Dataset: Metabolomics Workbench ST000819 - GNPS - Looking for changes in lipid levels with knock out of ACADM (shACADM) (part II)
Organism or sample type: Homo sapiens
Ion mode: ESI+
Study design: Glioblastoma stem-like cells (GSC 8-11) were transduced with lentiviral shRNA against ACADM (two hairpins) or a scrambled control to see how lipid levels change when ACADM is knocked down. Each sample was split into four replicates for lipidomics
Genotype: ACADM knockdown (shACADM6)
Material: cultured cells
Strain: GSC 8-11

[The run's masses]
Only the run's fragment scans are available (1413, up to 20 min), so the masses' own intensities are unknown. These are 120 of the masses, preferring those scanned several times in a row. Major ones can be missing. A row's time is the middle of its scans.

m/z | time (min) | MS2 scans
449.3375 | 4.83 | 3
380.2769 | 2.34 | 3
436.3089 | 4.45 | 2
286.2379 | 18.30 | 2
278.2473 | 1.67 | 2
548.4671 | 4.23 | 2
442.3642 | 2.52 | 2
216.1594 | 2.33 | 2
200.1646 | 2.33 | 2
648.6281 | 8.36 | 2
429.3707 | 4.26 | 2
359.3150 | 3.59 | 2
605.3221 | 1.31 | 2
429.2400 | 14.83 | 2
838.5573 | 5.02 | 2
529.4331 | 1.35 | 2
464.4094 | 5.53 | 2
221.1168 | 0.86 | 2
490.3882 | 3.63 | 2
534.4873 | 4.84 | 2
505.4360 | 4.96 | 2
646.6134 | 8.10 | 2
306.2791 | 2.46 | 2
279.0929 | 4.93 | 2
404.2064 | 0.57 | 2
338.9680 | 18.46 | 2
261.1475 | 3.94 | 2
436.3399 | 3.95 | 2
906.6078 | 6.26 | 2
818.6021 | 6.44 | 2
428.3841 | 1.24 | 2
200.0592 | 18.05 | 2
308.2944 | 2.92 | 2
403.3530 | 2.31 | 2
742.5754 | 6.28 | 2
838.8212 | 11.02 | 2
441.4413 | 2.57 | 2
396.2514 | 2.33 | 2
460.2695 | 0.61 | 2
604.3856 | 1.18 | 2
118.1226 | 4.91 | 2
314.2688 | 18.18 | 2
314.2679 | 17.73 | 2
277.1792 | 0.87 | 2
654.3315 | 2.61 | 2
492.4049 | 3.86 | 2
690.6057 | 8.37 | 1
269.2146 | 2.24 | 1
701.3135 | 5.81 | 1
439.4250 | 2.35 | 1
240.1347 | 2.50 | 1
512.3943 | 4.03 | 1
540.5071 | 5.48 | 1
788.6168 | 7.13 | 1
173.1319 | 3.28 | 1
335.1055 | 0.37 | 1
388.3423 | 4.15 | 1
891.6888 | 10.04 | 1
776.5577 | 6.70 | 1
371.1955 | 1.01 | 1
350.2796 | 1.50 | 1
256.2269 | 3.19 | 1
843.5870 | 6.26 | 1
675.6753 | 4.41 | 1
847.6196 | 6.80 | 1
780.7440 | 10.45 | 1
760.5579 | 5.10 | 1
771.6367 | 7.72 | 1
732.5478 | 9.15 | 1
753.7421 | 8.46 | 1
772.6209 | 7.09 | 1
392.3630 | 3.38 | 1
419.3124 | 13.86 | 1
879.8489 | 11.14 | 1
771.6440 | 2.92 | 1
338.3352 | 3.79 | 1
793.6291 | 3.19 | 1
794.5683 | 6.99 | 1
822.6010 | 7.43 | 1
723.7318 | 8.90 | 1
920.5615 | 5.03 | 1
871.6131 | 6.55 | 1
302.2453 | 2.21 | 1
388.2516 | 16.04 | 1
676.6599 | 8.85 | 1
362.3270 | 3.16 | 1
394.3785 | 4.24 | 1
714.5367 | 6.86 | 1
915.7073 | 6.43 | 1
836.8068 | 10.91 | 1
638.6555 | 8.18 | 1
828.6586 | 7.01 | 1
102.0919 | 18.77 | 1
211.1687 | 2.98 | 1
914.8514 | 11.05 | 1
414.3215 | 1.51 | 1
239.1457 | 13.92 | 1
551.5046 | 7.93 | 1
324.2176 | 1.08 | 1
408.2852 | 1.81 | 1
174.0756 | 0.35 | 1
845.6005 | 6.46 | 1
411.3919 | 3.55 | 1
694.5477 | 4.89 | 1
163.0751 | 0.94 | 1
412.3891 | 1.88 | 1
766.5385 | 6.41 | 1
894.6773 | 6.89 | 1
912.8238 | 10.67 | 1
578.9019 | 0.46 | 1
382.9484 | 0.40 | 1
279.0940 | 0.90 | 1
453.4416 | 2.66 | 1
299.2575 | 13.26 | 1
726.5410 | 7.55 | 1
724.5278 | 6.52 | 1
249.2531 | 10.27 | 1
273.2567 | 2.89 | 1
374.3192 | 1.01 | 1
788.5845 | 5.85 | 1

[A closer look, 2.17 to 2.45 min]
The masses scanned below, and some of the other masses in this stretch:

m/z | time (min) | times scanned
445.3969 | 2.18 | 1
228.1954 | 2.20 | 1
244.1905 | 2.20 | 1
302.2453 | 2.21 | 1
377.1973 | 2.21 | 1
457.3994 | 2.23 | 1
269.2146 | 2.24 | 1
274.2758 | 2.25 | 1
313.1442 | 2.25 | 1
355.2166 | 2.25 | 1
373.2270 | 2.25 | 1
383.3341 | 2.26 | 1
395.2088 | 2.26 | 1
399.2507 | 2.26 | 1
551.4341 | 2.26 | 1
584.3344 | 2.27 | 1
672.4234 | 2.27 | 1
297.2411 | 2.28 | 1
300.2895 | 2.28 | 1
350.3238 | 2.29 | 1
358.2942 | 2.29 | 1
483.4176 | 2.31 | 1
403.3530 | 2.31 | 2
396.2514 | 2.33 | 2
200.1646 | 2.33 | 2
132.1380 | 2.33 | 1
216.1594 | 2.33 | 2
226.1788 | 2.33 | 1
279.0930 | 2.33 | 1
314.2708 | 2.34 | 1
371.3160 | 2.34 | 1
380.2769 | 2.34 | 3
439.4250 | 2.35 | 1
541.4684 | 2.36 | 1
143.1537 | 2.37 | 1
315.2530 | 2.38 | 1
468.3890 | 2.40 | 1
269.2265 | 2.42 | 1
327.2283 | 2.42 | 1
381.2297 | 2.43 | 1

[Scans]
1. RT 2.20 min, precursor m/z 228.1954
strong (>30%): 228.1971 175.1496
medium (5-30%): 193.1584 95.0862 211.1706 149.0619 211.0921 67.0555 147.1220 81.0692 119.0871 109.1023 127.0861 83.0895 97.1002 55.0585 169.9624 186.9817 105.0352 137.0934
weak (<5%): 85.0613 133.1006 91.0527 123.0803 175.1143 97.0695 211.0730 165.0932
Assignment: Ion formula C13H26NO2+; adduct and structure open. This scan alone may not settle the call.

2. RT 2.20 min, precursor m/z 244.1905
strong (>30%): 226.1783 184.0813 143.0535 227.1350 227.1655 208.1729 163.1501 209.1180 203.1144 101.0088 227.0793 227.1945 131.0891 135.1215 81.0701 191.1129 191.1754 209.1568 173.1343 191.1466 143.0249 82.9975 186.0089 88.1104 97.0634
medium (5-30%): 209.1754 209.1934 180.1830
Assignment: Fragments with one fitting formula: 81.0701 C6H9+. No confident formula. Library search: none.

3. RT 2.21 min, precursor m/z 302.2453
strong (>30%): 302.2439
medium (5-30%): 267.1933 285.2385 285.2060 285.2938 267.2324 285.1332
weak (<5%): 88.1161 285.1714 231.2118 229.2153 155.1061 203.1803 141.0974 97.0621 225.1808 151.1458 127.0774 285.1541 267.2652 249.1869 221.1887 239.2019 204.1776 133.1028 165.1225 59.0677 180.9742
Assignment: Ion formula probably C18H33NNaO+. Another ion of the same compound would help confirm this.

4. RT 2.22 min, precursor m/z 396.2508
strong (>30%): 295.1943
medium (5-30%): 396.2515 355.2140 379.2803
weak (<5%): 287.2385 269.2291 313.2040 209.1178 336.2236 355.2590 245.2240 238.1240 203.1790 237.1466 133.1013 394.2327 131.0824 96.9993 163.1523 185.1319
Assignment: Tentative formulas, best first: C25H34NO3+ 0.16. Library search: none.

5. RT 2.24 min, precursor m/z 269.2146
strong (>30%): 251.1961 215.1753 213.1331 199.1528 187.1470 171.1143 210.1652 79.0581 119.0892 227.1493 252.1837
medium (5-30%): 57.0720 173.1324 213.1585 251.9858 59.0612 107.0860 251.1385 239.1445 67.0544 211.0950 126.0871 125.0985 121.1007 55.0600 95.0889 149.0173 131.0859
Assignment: Fragments with one fitting formula: 67.0544 C5H7+, 59.0612 C2H7N2+. No confident formula. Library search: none.

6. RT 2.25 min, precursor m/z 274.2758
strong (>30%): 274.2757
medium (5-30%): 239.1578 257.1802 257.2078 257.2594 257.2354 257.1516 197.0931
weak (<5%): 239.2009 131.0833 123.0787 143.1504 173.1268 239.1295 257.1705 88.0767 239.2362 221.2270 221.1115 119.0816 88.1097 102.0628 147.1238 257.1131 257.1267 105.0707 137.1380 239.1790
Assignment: Ion formula probably C16H36NO2+. This scan alone may not settle the call.

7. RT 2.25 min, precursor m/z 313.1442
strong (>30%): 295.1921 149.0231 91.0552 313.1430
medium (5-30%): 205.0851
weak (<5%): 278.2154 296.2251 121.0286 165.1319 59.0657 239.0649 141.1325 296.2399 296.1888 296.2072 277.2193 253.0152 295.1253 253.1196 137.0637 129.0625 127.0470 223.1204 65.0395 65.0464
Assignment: Ion formula probably C19H21O4+. This scan alone may not settle the call. (p = 0.88).
Fragment ions: 91.0552 C7H7+; 149.0231 C8H5O3+ loss of C11H16O; 205.0851 C12H13O3+ loss of C7H8O; 313.1430 C19H21O4+ (precursor)

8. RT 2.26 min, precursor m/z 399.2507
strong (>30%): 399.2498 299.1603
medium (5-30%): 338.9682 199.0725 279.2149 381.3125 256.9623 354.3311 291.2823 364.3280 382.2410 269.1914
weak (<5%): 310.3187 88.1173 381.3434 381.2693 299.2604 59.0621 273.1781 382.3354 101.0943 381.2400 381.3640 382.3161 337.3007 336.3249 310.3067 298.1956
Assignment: [M+H]+ of C18H39O7P; a weak lead is Tri(butoxyethyl)phosphate, CCCCOCCOP(=O)(OCCOCCCC)OCCOCCCC or something close to it.

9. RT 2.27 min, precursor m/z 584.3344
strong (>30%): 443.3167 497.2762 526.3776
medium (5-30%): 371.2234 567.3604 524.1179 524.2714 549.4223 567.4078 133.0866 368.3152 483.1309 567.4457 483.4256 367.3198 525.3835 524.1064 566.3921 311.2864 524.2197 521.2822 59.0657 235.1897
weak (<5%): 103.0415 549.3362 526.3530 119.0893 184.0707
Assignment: phosphatidylethanolamine; PE 25:5; C30H50NO8P; [M+H]+.
Fragment ions: 235.1897 C12H27O4+; 367.3198 C23H43O3+; 368.3152 C22H42NO3+; 371.2234 C23H31O4+; 443.3167 C28H43O4+ loss of C2H8NO4P

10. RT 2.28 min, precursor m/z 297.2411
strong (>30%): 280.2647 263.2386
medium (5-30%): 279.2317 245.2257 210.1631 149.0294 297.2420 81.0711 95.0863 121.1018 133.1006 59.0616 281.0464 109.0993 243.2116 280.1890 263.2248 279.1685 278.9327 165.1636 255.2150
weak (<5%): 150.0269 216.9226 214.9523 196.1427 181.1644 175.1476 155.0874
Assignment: Ion formula C18H33O3+; adduct and structure open. This scan alone may not settle the call.

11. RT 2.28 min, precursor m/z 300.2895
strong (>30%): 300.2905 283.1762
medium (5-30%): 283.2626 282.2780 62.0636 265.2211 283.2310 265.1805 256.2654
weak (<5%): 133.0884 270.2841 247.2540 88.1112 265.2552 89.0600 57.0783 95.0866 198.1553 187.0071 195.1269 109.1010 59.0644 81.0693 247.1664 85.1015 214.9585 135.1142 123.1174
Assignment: [M+H]+ of C18H37NO2; a weak lead is Palmitoylethanolamide, CCCCCCCCCCCCCCCC(=O)NCCO or something close to it.

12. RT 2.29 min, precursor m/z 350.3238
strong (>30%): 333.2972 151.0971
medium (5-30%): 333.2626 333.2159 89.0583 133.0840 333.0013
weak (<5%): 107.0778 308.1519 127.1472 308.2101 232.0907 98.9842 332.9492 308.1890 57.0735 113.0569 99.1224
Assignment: Ion formula probably C19H44NO4+. This scan alone may not settle the call.

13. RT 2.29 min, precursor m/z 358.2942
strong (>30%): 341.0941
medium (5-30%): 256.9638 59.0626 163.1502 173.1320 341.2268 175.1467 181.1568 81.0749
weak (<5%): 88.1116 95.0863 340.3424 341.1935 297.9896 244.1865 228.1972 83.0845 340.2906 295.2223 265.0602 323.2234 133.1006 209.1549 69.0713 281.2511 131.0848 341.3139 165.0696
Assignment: Ion formula probably C20H40NO4+. This spectrum alone may not be enough to confirm it. Some main peaks are unassigned, so the spectrum may be mixed.

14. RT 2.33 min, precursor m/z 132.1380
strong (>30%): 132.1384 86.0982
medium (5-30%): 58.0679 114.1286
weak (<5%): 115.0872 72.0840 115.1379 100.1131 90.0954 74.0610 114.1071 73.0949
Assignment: Ion formula C7H18NO+; adduct and structure open. This scan alone may not settle the call.

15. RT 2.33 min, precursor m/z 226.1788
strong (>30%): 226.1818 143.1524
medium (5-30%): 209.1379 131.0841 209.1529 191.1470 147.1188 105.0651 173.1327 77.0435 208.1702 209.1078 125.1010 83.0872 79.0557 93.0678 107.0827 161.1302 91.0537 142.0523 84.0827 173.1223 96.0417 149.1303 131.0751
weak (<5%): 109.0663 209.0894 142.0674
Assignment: Ion formula probably C13H24NO2+. This scan alone may not settle the call.

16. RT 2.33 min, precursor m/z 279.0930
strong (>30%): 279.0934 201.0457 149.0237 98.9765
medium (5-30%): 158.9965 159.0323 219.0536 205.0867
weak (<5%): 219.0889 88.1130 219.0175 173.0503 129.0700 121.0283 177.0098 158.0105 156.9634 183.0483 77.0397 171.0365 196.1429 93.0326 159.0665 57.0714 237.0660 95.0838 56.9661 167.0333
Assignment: [M+H]+ of C18H15OP: Triphenylphosphine oxide, O=P(c1ccccc1)(c1ccccc1)c1ccccc1, or an isomer much like it.

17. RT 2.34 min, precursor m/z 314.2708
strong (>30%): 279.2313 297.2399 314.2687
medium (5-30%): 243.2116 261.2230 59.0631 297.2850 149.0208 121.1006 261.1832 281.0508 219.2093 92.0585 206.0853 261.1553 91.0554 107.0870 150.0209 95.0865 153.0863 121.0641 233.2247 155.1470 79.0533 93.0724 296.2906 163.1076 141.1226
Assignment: Fragments with one fitting formula: 95.0865 C7H11+. No confident formula. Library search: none.

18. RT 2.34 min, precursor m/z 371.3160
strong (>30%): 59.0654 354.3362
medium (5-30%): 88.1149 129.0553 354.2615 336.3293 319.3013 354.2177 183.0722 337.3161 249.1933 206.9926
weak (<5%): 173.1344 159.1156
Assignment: Ion formula probably C22H43O4+. This spectrum alone may not be enough to confirm it.

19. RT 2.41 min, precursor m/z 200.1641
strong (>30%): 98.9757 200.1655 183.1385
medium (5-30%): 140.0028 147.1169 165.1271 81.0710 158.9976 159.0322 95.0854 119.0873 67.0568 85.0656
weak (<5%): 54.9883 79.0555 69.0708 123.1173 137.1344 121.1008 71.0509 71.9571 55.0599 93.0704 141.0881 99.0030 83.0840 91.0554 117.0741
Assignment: Ion formula probably C11H22NO2+. This spectrum alone may not be enough to confirm it.

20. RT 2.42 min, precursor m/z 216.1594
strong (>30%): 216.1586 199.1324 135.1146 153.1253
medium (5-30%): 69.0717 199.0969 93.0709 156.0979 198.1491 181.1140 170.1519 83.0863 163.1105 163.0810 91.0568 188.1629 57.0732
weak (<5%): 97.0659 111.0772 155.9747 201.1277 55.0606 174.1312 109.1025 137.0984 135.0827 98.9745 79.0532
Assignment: Ion formula C11H22NO3+; adduct and structure open. This scan alone may not settle the call.

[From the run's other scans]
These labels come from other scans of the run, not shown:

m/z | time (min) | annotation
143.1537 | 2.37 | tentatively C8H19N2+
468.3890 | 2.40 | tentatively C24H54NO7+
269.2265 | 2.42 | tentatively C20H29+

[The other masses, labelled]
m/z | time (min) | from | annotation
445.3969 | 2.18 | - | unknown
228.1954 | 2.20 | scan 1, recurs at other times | probably C13H26NO2+ (perhaps background, or a peak's tail)
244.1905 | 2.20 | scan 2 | unknown
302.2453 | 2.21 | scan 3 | tentatively C18H33NNaO+
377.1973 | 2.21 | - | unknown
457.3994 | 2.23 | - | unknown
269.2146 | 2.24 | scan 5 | unknown
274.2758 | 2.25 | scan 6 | tentatively C16H36NO2+
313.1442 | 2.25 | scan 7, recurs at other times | tentatively C19H21O4+ (perhaps background, or a peak's tail)
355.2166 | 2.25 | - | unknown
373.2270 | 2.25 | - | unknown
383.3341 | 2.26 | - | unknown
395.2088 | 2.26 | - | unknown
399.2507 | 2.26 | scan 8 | tentatively Tri(butoxyethyl)phosphate or an isomer, C18H39O7P [M+H]+, usually a lab contaminant
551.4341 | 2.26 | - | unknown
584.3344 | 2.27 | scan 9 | PE 25:5, C30H50NO8P [M+H]+
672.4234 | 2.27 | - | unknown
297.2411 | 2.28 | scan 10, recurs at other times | probably C18H33O3+ (perhaps background, or a peak's tail)
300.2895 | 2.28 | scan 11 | tentatively Palmitoylethanolamide or an isomer, C18H37NO2 [M+H]+
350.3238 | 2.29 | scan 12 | tentatively C19H44NO4+
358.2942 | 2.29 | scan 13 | tentatively C20H40NO4+ (the spectrum may be mixed)
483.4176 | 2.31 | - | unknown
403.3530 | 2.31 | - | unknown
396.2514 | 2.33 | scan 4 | unknown
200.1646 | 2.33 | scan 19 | tentatively C11H22NO2+
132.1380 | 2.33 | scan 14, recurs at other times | probably C7H18NO+ (perhaps background, or a peak's tail)
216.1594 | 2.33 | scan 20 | probably C11H22NO3+
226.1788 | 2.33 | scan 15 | tentatively C13H24NO2+
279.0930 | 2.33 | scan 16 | likely Triphenylphosphine oxide or an isomer, C18H15OP [M+H]+, usually a lab contaminant
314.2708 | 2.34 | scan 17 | unknown
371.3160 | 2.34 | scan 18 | tentatively C22H43O4+
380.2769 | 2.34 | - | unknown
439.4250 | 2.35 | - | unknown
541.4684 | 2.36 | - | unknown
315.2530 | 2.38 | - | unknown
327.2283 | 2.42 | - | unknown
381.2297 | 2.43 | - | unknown